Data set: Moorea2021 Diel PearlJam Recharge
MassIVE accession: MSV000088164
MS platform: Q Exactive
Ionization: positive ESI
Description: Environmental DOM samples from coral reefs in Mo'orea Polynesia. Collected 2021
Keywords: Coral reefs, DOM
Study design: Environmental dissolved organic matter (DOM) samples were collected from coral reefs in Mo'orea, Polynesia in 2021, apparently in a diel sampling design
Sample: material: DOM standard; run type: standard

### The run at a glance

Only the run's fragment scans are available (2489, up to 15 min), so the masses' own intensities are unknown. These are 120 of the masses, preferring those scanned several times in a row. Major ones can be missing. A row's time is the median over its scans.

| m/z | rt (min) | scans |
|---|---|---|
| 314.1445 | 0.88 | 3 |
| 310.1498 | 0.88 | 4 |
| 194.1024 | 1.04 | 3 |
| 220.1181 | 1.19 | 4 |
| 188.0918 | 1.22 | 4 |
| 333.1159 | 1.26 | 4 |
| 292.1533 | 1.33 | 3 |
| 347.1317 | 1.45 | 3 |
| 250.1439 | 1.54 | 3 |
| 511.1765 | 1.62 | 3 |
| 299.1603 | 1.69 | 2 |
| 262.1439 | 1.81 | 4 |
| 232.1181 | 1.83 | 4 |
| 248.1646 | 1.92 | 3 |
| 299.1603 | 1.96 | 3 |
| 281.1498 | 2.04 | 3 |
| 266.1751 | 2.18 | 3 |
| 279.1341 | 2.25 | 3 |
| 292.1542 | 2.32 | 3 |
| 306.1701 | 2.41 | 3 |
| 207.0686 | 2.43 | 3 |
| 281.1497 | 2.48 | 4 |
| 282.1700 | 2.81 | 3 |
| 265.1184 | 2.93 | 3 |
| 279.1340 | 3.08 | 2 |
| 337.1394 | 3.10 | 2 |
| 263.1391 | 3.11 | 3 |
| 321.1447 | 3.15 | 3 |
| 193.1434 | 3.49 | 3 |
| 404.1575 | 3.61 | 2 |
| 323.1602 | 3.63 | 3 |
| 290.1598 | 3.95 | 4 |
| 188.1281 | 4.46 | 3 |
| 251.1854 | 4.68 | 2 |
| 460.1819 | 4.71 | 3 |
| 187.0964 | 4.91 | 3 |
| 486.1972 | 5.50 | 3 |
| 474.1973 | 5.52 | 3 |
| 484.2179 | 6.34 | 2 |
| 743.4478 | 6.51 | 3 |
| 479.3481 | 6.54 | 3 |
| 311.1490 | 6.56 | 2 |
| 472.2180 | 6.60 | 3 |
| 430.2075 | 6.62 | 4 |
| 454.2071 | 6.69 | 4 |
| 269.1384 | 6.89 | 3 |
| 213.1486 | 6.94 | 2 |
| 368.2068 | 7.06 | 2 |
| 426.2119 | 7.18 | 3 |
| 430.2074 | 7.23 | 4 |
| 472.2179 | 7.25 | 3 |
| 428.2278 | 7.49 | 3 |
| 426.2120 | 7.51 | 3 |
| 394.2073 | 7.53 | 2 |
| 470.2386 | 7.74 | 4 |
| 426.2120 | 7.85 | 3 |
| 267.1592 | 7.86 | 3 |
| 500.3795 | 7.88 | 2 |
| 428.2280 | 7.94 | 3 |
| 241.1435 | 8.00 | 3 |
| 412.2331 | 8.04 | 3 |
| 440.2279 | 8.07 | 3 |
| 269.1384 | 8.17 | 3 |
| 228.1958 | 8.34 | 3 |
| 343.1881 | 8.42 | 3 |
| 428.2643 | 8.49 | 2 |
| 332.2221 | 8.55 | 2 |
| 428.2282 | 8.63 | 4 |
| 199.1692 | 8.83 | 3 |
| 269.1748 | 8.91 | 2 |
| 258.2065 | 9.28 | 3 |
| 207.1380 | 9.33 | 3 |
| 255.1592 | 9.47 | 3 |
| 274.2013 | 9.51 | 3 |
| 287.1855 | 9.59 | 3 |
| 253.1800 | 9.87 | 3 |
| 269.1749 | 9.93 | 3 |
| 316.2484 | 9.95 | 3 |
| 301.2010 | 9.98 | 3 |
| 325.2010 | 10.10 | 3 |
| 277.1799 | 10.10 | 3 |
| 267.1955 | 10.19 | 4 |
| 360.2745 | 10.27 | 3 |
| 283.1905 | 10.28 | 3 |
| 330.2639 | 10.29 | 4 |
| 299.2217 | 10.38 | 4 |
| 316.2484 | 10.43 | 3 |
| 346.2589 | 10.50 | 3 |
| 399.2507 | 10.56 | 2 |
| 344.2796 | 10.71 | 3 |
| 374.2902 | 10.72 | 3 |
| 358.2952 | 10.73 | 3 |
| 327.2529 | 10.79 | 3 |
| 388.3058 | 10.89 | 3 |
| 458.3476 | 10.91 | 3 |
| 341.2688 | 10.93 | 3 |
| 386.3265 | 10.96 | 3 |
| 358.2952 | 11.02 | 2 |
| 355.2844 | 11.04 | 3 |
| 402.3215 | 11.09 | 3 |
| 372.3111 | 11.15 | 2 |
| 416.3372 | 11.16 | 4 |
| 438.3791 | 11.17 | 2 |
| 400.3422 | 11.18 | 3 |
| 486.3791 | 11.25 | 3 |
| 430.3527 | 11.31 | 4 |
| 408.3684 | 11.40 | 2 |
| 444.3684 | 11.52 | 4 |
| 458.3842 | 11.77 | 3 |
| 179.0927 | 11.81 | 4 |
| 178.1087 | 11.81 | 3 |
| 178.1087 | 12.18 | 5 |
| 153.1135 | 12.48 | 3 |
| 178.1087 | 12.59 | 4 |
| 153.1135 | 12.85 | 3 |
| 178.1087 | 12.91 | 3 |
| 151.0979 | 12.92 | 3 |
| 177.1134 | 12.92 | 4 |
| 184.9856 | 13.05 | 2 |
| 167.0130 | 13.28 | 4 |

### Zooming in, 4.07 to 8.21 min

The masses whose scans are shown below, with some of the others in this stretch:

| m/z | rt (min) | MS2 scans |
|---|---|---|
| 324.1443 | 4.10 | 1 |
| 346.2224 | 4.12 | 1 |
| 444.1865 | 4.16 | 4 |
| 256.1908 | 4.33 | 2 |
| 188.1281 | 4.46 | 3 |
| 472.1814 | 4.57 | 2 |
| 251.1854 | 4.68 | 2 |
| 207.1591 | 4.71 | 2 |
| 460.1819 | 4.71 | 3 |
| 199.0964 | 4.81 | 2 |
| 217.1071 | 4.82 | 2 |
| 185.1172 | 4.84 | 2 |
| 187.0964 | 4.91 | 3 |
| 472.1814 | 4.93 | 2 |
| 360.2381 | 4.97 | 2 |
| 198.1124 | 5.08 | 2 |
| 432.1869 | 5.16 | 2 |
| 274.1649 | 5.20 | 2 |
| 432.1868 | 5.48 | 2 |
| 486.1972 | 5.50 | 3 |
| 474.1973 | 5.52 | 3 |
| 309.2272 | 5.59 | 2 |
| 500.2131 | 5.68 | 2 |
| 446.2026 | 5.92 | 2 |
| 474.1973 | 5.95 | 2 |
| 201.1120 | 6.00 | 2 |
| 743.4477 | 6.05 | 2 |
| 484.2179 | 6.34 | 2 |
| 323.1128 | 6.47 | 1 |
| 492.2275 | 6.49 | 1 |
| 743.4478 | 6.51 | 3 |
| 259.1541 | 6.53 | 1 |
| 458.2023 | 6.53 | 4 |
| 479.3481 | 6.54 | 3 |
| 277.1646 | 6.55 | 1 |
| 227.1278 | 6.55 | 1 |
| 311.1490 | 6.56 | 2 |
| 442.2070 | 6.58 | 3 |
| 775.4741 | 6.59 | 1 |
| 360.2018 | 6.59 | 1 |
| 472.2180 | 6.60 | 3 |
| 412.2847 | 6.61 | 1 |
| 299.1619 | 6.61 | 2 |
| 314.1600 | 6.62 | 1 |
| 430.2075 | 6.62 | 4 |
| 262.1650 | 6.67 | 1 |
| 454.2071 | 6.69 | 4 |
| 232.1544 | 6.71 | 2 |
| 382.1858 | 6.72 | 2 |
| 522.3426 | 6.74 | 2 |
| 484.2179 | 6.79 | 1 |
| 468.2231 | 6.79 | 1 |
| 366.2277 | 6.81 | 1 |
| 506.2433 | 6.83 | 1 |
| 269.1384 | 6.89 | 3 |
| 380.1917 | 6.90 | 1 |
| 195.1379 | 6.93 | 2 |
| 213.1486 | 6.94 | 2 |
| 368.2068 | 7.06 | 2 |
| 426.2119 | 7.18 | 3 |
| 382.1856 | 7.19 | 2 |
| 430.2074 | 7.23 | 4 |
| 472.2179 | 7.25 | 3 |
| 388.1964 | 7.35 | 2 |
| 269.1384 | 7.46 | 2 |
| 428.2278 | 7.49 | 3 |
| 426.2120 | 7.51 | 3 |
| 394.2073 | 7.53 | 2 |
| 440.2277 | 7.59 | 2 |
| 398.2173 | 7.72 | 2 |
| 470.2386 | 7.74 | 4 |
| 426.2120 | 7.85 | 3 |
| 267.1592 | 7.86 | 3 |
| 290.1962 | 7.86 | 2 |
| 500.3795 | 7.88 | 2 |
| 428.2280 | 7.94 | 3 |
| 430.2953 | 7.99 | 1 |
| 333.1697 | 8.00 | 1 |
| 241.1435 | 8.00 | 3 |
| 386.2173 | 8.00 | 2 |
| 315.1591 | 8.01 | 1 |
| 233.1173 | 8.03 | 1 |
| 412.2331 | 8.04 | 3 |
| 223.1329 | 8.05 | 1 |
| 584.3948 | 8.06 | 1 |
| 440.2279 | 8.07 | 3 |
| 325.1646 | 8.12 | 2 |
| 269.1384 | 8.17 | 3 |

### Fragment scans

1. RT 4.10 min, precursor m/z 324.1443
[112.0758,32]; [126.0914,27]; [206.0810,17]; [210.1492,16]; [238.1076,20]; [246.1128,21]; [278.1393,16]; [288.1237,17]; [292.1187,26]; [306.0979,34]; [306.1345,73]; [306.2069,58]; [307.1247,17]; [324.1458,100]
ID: Composition C16H22NO6+; not identified further. Estimated probability 0.97.
Peaks:
112.0758 C6H10NO+
126.0914 C7H12NO+ loss of C9H10O5
206.0810 C11H12NO3+ loss of C5H10O3
210.1492 C12H20NO2+ loss of C4H2O4
238.1076 C12H16NO4+ loss of C4H6O2
246.1128 C14H16NO3+ loss of C2H6O3
278.1393 C15H20NO4+ loss of CH2O2
288.1237 C16H18NO4+ loss of 2 H2O
292.1187 C15H18NO5+ loss of CH4O
306.1345 C16H20NO5+ loss of H2O
324.1458 precursor

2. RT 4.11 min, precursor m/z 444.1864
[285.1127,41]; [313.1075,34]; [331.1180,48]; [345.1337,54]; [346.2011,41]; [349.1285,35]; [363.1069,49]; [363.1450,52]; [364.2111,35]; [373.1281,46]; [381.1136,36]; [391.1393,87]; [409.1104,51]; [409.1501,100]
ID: Composition C20H30NO10+; not identified further. Estimated probability 1.00.
Peaks:
285.1127 C17H17O4+
313.1075 C18H17O5+
331.1180 C18H19O6+
345.1337 C19H21O6+
349.1285 C18H21O7+
363.1069 C18H19O8+
363.1450 C19H23O7+
373.1281 C20H21O7+
391.1393 C20H23O8+ loss of 2 H2O + NH3
409.1501 C20H25O9+ loss of H2O + NH3

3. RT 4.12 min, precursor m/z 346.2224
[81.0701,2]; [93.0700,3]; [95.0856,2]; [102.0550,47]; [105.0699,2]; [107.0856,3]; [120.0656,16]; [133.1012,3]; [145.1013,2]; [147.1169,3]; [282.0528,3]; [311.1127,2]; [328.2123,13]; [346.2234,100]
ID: Ion C17H32NO6+, likely [M+H]+ of C17H31NO6; structure open. Estimated probability 0.75.
Peaks:
81.0701 C6H9+
93.0700 C7H9+
95.0856 C7H11+
102.0550 C4H8NO2+
105.0699 C8H9+
107.0856 C8H11+
120.0656 C4H10NO3+
133.1012 C10H13+
145.1013 C11H13+
147.1169 C11H15+
328.2123 C17H30NO5+ loss of H2O
346.2234 precursor

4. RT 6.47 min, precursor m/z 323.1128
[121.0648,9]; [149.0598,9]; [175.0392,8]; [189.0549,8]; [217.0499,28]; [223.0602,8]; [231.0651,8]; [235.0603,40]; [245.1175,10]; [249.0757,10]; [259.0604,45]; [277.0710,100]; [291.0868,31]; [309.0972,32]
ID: Ion C16H19O7+, likely [M+H]+ of C16H18O7; structure open. Estimated probability 0.88.
Peaks:
121.0648 C8H9O+
149.0598 C9H9O2+ loss of C7H10O5
175.0392 C10H7O3+ loss of C6H12O4
189.0549 C11H9O3+ loss of C5H10O4
217.0499 C12H9O4+ loss of C4H10O3
223.0602 C11H11O5+ loss of C5H8O2
231.0651 C13H11O4+ loss of C3H8O3
235.0603 C12H11O5+ loss of C4H8O2
245.1175 C15H17O3+ loss of CH2O4
249.0757 C13H13O5+ loss of C3H6O2
259.0604 C14H11O5+
277.0710 C14H13O6+ loss of C2H6O
291.0868 C15H15O6+ loss of CH4O
309.0972 C15H17O7+ loss of CH2

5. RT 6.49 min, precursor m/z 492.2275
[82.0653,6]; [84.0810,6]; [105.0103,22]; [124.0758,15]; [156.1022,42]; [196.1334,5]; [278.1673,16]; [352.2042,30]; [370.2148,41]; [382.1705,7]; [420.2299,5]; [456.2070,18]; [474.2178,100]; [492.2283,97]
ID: Neutral losses: H2O to 474.2178, 2 H2O to 456.2070. By mass alone: 156.1022 C8H14NO2+, 124.0758 C7H10NO+, 84.0810 C5H10N+, 82.0653 C5H8N+. Formula candidates: C27H36NNaO4P+, score 0.25.

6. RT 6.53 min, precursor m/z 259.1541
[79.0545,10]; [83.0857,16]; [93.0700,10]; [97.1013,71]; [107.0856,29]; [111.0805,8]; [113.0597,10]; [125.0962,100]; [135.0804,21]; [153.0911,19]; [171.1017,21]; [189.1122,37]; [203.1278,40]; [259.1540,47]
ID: Composition C13H23O5+; not identified further. Estimated probability 1.00.
Peaks:
79.0545 C6H7+ loss of C7H16O5
83.0857 C6H11+ loss of C7H12O5
93.0700 C7H9+ loss of C6H14O5
97.1013 C7H13+ loss of C6H10O5
107.0856 C8H11+ loss of C5H12O5
111.0805 C7H11O+ loss of C6H12O4
113.0597 C6H9O2+ loss of C7H14O3
125.0962 C8H13O+ loss of C5H10O4
135.0804 C9H11O+
153.0911 C9H13O2+ loss of C4H10O3
171.1017 C9H15O3+ loss of C4H8O2
189.1122 C9H17O4+ loss of C4H6O
203.1278 C10H19O4+ loss of C3H4O
259.1540 precursor

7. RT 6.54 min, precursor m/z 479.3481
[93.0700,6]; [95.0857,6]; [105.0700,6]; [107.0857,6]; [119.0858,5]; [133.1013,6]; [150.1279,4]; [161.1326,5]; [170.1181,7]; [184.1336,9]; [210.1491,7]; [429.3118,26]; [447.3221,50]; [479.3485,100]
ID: Ion C27H47N2O5+, likely [M+H]+ of C27H46N2O5; structure open. Estimated probability 0.97.
Peaks:
93.0700 C7H9+
95.0857 C7H11+
105.0700 C8H9+
107.0857 C8H11+
119.0858 C9H11+
133.1013 C10H13+
150.1279 C10H16N+
161.1326 C12H17+
170.1181 C9H16NO2+
184.1336 C10H18NO2+
210.1491 C12H20NO2+
429.3118 C26H41N2O3+
447.3221 C26H43N2O4+ loss of CH4O
479.3485 precursor

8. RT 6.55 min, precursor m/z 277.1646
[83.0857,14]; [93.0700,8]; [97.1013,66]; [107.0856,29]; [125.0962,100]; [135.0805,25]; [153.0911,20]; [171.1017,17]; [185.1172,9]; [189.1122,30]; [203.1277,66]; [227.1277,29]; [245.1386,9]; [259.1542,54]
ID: Ion C13H25O6+, likely [M+H]+ of C13H24O6; structure open. Estimated probability 1.00.
Structure candidates for C13H24O6 [M+H]+, most likely first:
9-O-(2,3-dihydroxypropyl) 1-O-methyl nonanedioate, COC(=O)CCCCCCCC(=O)OCC(O)CO (in silico), p=0.07
not listed, p=0.93
Peaks:
83.0857 C6H11+ loss of C7H14O6
93.0700 C7H9+
97.1013 C7H13+ loss of C6H12O6
107.0856 C8H11+
125.0962 C8H13O+ loss of C5H12O5
135.0805 C9H11O+
171.1017 C9H15O3+ loss of C4H10O3
185.1172 C10H17O3+ loss of C3H8O3
189.1122 C9H17O4+ loss of C4H8O2
203.1277 C10H19O4+ loss of C3H6O2
227.1277 C12H19O4+
245.1386 C12H21O5+ loss of CH4O
259.1542 C13H23O5+ loss of H2O

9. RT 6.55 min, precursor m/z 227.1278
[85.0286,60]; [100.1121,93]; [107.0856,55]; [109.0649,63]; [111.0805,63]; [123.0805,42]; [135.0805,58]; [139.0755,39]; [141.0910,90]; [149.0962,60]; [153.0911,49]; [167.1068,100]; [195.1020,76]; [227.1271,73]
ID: Composition C12H19O4+; not identified further. Estimated probability 0.99.
Peaks:
85.0286 C4H5O2+ loss of C8H14O2
107.0856 C8H11+ loss of C4H8O4
109.0649 C7H9O+ loss of C5H10O3
111.0805 C7H11O+ loss of C5H8O3
123.0805 C8H11O+ loss of C4H8O3
135.0805 C9H11O+ loss of C3H8O3
139.0755 C8H11O2+ loss of C4H8O2
141.0910 C8H13O2+ loss of C4H6O2
149.0962 C10H13O+ loss of C2H6O3
153.0911 C9H13O2+ loss of C3H6O2
167.1068 C10H15O2+ loss of C2H4O2
195.1020 C11H15O3+ loss of CH4O
227.1271 precursor

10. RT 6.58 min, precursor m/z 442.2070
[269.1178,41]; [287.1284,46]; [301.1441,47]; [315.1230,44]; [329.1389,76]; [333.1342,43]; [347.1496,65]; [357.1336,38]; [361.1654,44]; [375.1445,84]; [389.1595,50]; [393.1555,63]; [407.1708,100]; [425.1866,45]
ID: Ion C21H32NO9+, likely [M+NH4]+ of C21H28O9; structure open. Estimated probability 0.98.
Peaks:
301.1441 C18H21O4+
315.1230 C18H19O5+
329.1389 C19H21O5+
333.1342 C18H21O6+
347.1496 C19H23O6+
357.1336 C20H21O6+
361.1654 C20H25O6+
375.1445 C20H23O7+
389.1595 C21H25O7+ loss of 2 H2O + NH3
393.1555 C20H25O8+
407.1708 C21H27O8+ loss of H2O + NH3

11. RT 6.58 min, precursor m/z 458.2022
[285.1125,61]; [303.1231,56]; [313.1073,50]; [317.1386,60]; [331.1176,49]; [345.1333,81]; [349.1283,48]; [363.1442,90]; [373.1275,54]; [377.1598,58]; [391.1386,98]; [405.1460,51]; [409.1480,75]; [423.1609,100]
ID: Ion C21H32NO10+, likely [M+NH4]+ of C21H28O10; structure open. Estimated probability 0.95.
Peaks:
313.1073 C18H17O5+
317.1386 C18H21O5+
331.1176 C18H19O6+
345.1333 C19H21O6+
349.1283 C18H21O7+
363.1442 C19H23O7+
373.1275 C20H21O7+
377.1598 C20H25O7+
391.1386 C20H23O8+

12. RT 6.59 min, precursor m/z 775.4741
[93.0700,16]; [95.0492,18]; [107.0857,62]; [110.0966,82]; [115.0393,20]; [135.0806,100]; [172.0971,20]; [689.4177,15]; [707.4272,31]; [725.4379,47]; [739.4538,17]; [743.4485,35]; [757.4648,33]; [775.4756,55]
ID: Ion C42H67N2O11+, likely [M+H]+ of C42H66N2O11; structure open. Estimated probability 0.75.
Peaks:
93.0700 C7H9+
95.0492 C6H7O+
107.0857 C8H11+
110.0966 C7H12N+
115.0393 C5H7O3+
135.0806 C9H11O+
172.0971 C8H14NO3+
689.4177 C41H57N2O7+
707.4272 C41H59N2O8+
725.4379 C41H61N2O9+
739.4538 C42H63N2O9+ loss of 2 H2O
743.4485 C41H63N2O10+ loss of CH4O
757.4648 C42H65N2O10+ loss of H2O
775.4756 precursor

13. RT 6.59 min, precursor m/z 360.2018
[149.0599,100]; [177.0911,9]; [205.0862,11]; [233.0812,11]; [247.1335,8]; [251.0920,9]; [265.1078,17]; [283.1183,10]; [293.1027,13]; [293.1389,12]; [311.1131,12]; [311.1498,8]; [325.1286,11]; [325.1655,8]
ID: Tentatively O=C(OCCOCCOCCOCCOCCO)c1ccccc1 or a related isomer (C17H26O7, [M+NH4]+). Estimated probability 0.52. Likely class: Benzene and substituted derivatives.
Structure candidates for C17H26O7 [M+NH4]+, most likely first:
O=C(OCCOCCOCCOCCOCCO)c1ccccc1, p=0.37
not listed, p=0.63
Peaks:
149.0599 C9H9O2+
177.0911 C11H13O2+
247.1335 C15H19O3+
265.1078 C14H17O5+
283.1183 C14H19O6+
293.1389 C16H21O5+
311.1498 C16H23O6+
325.1655 C17H25O6+ loss of H2O + NH3

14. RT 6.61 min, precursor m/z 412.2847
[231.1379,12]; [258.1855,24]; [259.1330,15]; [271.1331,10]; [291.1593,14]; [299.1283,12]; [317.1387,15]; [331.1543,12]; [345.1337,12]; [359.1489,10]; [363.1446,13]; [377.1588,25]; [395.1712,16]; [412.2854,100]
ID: Best ion formula, uncertain: C26H38NO3+.

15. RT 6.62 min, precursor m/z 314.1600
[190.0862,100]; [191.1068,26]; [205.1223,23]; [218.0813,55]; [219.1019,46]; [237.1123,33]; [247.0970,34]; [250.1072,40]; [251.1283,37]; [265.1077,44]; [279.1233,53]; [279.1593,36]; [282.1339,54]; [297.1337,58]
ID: Composition C15H24NO6+; not identified further. Estimated probability 1.00.
Peaks:
191.1068 C12H15O2+ loss of C3H9NO4
205.1223 C13H17O2+ loss of C2H7NO4
218.0813 C12H12NO3+
219.1019 C13H15O3+
237.1123 C13H17O4+ loss of C2H7NO2
247.0970 C14H15O4+
250.1072 C13H16NO4+
251.1283 C14H19O4+ loss of CH5NO2
265.1077 C14H17O5+
279.1233 C15H19O5+ loss of H2O + NH3
282.1339 C14H20NO5+ loss of CH4O
297.1337 C15H21O6+ loss of NH3

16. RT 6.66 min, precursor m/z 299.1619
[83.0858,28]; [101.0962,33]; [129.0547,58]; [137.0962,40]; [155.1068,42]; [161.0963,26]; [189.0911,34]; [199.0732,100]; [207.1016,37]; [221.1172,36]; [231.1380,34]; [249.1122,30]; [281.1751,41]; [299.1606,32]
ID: Tentatively Bis(2-butoxyethyl) hydrogen phosphate, CCCCOCCOP(=O)(O)OCCOCCCC (C12H27O6P, [M+H]+). Estimated probability 0.57. Likely class: Organic phosphoric acids and derivatives. This scan alone may not settle the call.
Structure candidates for C12H27O6P [M+H]+, most likely first:
Bis(2-butoxyethyl) hydrogen phosphate, CCCCOCCOP(=O)(O)OCCOCCCC, p=0.57
not listed, p=0.43
Peaks:
83.0858 C6H11+
101.0962 C6H13O+ loss of C6H15O5P
129.0547 C6H9O3+
137.0962 C9H13O+
155.1068 C9H15O2+
161.0963 C11H13O+
199.0732 C6H16O5P+ loss of C6H12O
299.1606 precursor

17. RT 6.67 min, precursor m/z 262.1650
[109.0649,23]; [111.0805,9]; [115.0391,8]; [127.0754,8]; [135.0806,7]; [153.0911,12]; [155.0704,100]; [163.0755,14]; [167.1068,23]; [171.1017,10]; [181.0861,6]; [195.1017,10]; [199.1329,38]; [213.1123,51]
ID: Ion C12H24NO5+, likely [M+NH4]+ of C12H20O5; structure open. Estimated probability 0.96.
Peaks:
109.0649 C7H9O+
111.0805 C7H11O+ loss of C5H13NO4
115.0391 C5H7O3+ loss of C7H17NO2
127.0754 C7H11O2+ loss of C5H13NO3
135.0806 C9H11O+
153.0911 C9H13O2+
163.0755 C10H11O2+
167.1068 C10H15O2+
171.1017 C9H15O3+ loss of C3H9NO2
181.0861 C10H13O3+
195.1017 C11H15O3+
199.1329 C11H19O3+ loss of CH5NO2
213.1123 C11H17O4+

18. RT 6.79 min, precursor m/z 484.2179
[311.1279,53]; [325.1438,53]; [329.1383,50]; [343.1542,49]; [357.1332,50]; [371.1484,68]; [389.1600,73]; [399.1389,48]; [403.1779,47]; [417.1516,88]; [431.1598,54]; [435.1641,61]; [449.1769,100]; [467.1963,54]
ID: Ion C23H34NO10+, likely [M+NH4]+ of C23H30O10; structure open.

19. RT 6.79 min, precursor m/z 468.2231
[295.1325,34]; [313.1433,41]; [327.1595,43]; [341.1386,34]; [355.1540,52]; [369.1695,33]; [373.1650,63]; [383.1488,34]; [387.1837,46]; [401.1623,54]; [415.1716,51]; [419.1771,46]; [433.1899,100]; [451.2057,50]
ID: Ion C23H34NO9+, likely [M+NH4]+ of C23H30O9; structure open.

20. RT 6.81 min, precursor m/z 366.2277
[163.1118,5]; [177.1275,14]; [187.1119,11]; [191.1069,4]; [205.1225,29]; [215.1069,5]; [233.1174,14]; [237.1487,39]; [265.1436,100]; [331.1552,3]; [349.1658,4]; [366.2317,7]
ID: Ion C20H32NO5+, likely [M+NH4]+ of C20H28O5; structure open. Estimated probability 0.87.
Peaks:
163.1118 C11H15O+
177.1275 C12H17O+ loss of C8H15NO4
187.1119 C13H15O+ loss of C7H17NO4
205.1225 C13H17O2+ loss of C7H15NO3
233.1174 C14H17O3+ loss of C6H15NO2
237.1487 C14H21O3+ loss of C6H11NO2
265.1436 C15H21O4+ loss of C5H11NO
366.2317 precursor

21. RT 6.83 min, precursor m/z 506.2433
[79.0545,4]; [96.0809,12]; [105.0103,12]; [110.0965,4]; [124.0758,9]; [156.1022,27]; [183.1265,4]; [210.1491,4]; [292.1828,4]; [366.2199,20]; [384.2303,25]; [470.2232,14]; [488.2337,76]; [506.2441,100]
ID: Neutral losses: H2O to 488.2337, 2 H2O to 470.2232. By mass alone: 156.1022 C8H14NO2+, 124.0758 C7H10NO+, 110.0965 C7H12N+, 96.0809 C6H10N+, 79.0545 C6H7+. Formula candidates: C29H38ClNNaO3+, score 0.14.

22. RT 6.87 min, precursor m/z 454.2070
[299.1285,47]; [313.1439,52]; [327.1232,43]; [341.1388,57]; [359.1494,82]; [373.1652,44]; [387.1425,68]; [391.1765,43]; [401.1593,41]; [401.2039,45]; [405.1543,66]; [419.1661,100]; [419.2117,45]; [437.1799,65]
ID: Composition C22H32NO9+; not identified further. Estimated probability 1.00.
Peaks:
313.1439 C19H21O4+
327.1232 C19H19O5+
341.1388 C20H21O5+
359.1494 C20H23O6+
373.1652 C21H25O6+
391.1765 C21H27O7+ loss of CH5NO2
401.1593 C22H25O7+ loss of 2 H2O + NH3
401.2039 C19H31NO8+•
405.1543 C21H25O8+
437.1799 C22H29O9+ loss of NH3

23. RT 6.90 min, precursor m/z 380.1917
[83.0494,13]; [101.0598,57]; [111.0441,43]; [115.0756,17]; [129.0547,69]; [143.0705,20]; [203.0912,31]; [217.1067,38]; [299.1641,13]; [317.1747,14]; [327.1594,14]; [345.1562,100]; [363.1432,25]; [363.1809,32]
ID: Ion C16H30NO9+, likely [M+NH4]+ of C16H26O9; structure open. Estimated probability 0.97. Likely class: Glycerolipids.
Peaks:
83.0494 C5H7O+
101.0598 C5H9O2+
111.0441 C6H7O2+
115.0756 C6H11O2+
129.0547 C6H9O3+
143.0705 C7H11O3+
203.0912 C9H15O5+ loss of C7H15NO4
217.1067 C10H17O5+ loss of C6H13NO4

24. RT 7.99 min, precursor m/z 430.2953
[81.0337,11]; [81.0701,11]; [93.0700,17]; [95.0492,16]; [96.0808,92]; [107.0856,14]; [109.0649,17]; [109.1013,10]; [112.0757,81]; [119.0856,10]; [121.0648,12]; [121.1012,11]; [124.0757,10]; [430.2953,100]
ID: Composition C26H40NO4+; not identified further. Estimated probability 1.00.
Peaks:
81.0337 C5H5O+
81.0701 C6H9+
93.0700 C7H9+
95.0492 C6H7O+
96.0808 C6H10N+
107.0856 C8H11+
109.0649 C7H9O+
109.1013 C8H13+
112.0757 C6H10NO+
119.0856 C9H11+
121.0648 C8H9O+
121.1012 C9H13+
124.0757 C7H10NO+
430.2953 precursor

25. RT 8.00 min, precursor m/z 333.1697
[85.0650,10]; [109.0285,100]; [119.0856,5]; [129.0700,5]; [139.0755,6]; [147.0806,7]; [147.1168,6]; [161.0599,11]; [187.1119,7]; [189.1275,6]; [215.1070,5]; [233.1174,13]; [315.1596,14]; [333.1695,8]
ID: Composition C19H25O5+; not identified further. Estimated probability 1.00.
Peaks:
85.0650 C5H9O+
109.0285 C6H5O2+
119.0856 C9H11+
129.0700 C10H9+
139.0755 C8H11O2+ loss of C11H14O3
147.0806 C10H11O+ loss of C9H14O4
147.1168 C11H15+ loss of C8H10O5
161.0599 C10H9O2+ loss of C9H16O3
187.1119 C13H15O+ loss of C6H10O4
189.1275 C13H17O+ loss of C6H8O4
215.1070 C14H15O2+ loss of C5H10O3
233.1174 C14H17O3+ loss of C5H8O2
315.1596 C19H23O4+ loss of H2O
333.1695 precursor

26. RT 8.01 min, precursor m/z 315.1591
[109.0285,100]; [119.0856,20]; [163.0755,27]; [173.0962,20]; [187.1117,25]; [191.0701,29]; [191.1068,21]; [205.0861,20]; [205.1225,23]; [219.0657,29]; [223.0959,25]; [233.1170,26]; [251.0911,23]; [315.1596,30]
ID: Composition C19H23O4+; not identified further. Estimated probability 0.96.
Peaks:
109.0285 C6H5O2+
119.0856 C9H11+ loss of C10H12O4
163.0755 C10H11O2+ loss of C9H12O2
173.0962 C12H13O+ loss of C7H10O3
187.1117 C13H15O+ loss of C6H8O3
191.0701 C11H11O3+ loss of C8H12O
191.1068 C12H15O2+ loss of C7H8O2
205.0861 C12H13O3+ loss of C7H10O
205.1225 C13H17O2+ loss of C6H6O2
219.0657 C12H11O4+ loss of C7H12
223.0959 C12H15O4+ loss of C7H8
233.1170 C14H17O3+ loss of C5H6O
315.1596 precursor

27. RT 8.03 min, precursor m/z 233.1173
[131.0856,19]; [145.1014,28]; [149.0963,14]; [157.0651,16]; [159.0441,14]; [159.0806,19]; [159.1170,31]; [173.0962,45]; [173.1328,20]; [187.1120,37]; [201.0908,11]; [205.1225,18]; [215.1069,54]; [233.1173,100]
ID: Composition C14H17O3+; not identified further. Estimated probability 1.00.
Peaks:
131.0856 C10H11+ loss of C4H6O3
145.1014 C11H13+ loss of C3H4O3
149.0963 C10H13O+ loss of C4H4O2
157.0651 C11H9O+ loss of C3H8O2
159.0441 C10H7O2+ loss of C4H10O
159.0806 C11H11O+ loss of C3H6O2
159.1170 C12H15+ loss of C2H2O3
173.0962 C12H13O+ loss of C2H4O2
187.1120 C13H15O+ loss of CH2O2
201.0908 C13H13O2+ loss of CH4O
205.1225 C13H17O2+ loss of CO
215.1069 C14H15O2+ loss of H2O
233.1173 precursor

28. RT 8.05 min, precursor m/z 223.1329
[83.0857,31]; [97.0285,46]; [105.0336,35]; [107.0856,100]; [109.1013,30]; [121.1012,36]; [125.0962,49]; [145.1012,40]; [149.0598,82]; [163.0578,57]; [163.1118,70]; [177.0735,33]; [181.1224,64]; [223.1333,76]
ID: Composition C13H19O3+; not identified further. Estimated probability 1.00.
Peaks:
83.0857 C6H11+ loss of C7H8O3
97.0285 C5H5O2+ loss of C8H14O
105.0336 C7H5O+ loss of C6H14O2
107.0856 C8H11+ loss of C5H8O3
109.1013 C8H13+ loss of C5H6O3
121.1012 C9H13+ loss of C4H6O3
125.0962 C8H13O+ loss of C5H6O2
145.1012 C11H13+ loss of C2H6O3
149.0598 C9H9O2+ loss of C4H10O
163.1118 C11H15O+ loss of C2H4O2
181.1224 C11H17O2+ loss of C2H2O
223.1333 precursor

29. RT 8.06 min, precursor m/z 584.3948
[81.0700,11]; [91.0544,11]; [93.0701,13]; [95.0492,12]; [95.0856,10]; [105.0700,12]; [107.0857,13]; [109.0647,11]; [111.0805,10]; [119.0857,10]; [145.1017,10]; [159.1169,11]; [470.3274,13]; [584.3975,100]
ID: Composition C35H54NO6+; not identified further. Estimated probability 0.99.
Peaks:
81.0700 C6H9+
91.0544 C7H7+
93.0701 C7H9+
95.0492 C6H7O+
95.0856 C7H11+
105.0700 C8H9+
107.0857 C8H11+
109.0647 C7H9O+
111.0805 C7H11O+
119.0857 C9H11+
145.1017 C11H13+
159.1169 C12H15+
470.3274 C29H44NO4+ loss of C6H10O2
584.3975 precursor

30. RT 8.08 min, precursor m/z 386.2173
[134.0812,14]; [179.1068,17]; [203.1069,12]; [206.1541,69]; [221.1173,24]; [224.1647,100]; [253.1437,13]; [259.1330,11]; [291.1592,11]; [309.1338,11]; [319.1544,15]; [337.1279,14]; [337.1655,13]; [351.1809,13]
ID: Composition C19H32NO7+; not identified further. Estimated probability 0.91.
Peaks:
179.1068 C11H15O2+
203.1069 C13H15O2+
206.1541 C13H20NO+ loss of C6H12O6
221.1173 C13H17O3+ loss of C6H15NO4
224.1647 C13H22NO2+ loss of C6H10O5
253.1437 C14H21O4+ loss of C5H11NO3
259.1330 C16H19O3+
291.1592 C17H23O4+
309.1338 C16H21O6+
319.1544 C18H23O5+
337.1655 C18H25O6+
351.1809 C19H27O6+ loss of H2O + NH3

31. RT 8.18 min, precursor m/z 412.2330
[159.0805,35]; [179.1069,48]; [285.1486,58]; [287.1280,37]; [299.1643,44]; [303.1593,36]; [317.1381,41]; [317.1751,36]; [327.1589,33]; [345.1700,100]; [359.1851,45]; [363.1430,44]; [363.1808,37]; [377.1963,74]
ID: Ion C21H34NO7+, likely [M+NH4]+ of C21H30O7; structure open. Estimated probability 0.98.
Peaks:
159.0805 C11H11O+
179.1069 C11H15O2+
285.1486 C18H21O3+
299.1643 C19H23O3+
303.1593 C18H23O4+
317.1381 C18H21O5+
317.1751 C19H25O4+
327.1589 C20H23O4+
345.1700 C20H25O5+
359.1851 C21H27O5+ loss of 2 H2O + NH3
363.1808 C20H27O6+
377.1963 C21H29O6+ loss of H2O + NH3

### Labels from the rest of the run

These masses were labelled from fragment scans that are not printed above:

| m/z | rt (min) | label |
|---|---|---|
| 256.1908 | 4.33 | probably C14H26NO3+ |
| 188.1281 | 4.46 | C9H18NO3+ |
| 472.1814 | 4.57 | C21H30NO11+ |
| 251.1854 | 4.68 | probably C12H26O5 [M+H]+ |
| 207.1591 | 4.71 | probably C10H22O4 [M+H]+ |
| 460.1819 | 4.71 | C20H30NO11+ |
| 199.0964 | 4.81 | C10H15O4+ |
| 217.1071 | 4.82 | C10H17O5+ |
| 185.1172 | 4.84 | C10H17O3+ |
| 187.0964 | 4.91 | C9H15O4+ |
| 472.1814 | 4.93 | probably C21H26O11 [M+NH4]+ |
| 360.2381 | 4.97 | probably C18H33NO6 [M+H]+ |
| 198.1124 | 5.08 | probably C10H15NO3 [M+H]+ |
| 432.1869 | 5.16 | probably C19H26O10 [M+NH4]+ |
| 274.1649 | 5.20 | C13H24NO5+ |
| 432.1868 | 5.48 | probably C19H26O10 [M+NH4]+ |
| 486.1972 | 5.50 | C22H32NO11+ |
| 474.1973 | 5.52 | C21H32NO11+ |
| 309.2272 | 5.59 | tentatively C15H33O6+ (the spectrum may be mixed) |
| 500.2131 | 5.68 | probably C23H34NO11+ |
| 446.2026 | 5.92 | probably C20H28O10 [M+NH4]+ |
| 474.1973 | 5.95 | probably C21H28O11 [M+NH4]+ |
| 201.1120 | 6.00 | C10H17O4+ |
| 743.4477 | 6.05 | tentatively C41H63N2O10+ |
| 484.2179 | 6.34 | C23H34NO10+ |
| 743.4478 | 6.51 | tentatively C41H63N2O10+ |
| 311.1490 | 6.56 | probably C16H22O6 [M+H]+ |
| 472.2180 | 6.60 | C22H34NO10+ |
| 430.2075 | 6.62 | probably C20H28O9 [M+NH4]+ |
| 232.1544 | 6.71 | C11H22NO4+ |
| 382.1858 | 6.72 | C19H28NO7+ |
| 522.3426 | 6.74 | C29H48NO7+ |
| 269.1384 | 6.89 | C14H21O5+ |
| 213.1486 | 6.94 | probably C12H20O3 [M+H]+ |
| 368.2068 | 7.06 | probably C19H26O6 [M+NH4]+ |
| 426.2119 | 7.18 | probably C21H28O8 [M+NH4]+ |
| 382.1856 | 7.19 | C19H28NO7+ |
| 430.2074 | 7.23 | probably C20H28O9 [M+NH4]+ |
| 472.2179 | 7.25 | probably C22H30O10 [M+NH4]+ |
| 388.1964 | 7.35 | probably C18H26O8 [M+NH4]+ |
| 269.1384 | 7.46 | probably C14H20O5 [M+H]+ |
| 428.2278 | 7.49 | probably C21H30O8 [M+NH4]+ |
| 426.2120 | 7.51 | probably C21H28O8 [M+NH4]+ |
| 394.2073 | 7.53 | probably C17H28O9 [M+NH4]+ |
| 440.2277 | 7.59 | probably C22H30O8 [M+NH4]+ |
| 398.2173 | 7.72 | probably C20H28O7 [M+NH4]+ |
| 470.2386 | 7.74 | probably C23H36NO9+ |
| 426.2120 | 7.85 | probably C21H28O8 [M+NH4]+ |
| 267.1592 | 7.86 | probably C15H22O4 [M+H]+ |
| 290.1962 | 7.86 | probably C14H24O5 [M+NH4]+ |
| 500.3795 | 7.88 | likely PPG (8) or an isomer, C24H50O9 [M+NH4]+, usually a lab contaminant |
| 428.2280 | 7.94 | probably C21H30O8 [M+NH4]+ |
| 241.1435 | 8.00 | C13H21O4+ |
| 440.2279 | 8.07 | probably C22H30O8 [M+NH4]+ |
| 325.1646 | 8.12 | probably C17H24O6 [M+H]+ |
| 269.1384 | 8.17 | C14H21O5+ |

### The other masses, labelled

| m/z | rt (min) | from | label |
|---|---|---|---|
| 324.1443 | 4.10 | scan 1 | C16H22NO6+ |
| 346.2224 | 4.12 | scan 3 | probably C17H31NO6 [M+H]+ |
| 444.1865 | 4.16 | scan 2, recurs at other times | C20H30NO10+ (perhaps background, or a peak's tail) |
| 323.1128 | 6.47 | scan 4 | probably C16H18O7 [M+H]+ |
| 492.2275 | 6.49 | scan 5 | unlabelled |
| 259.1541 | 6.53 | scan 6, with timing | probably [M+H-H2O]+ of the molecule that gives 277.1646 (C13H24O6) |
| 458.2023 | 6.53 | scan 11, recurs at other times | probably C21H28O10 [M+NH4]+ (perhaps background, or a peak's tail) |
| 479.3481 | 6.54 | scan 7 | probably C27H46N2O5 [M+H]+ |
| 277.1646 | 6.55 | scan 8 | probably C13H24O6 [M+H]+ |
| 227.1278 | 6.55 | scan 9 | C12H19O4+ |
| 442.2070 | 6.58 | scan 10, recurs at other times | probably C21H28O9 [M+NH4]+ (perhaps background, or a peak's tail) |
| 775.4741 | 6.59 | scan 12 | probably C42H66N2O11 [M+H]+ |
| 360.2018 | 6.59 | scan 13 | tentatively O=C(OCCOCCOCCOCCOCCO)c1ccccc1 or an isomer, C17H26O7 [M+NH4]+, usually a lab contaminant |
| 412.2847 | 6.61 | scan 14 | tentatively C26H38NO3+ |
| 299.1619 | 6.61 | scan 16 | tentatively Bis(2-butoxyethyl) hydrogen phosphate, C12H27O6P [M+H]+, usually a lab contaminant |
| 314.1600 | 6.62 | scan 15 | C15H24NO6+ |
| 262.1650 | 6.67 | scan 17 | probably C12H20O5 [M+NH4]+ |
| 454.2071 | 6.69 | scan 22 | C22H32NO9+ |
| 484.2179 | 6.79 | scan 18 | probably C23H30O10 [M+NH4]+ |
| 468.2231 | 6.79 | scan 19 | probably C23H30O9 [M+NH4]+ |
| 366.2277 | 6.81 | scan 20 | probably C20H28O5 [M+NH4]+ |
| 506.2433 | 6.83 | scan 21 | unlabelled |
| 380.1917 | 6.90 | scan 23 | probably C16H26O9 [M+NH4]+ |
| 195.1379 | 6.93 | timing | probably [M+H-H2O]+ of the molecule that gives 213.1486 (C12H20O3) |
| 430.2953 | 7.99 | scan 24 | C26H40NO4+ |
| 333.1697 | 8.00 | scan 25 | C19H25O5+ |
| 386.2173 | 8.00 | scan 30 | C19H32NO7+ |
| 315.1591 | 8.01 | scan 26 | C19H23O4+ |
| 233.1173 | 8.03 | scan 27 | C14H17O3+ |
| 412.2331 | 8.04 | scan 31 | probably C21H30O7 [M+NH4]+ |
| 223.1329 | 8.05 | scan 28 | C13H19O3+ |
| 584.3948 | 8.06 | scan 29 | C35H54NO6+ |

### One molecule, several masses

- At 6.55 min, 2 masses probably come from one molecule, C13H24O6: 277.1646 [M+H]+ and 259.1541 [M+H-H2O]+.
- At 6.94 min, 2 masses probably come from one molecule, C12H20O3: 213.1486 [M+H]+ and 195.1379 [M+H-H2O]+.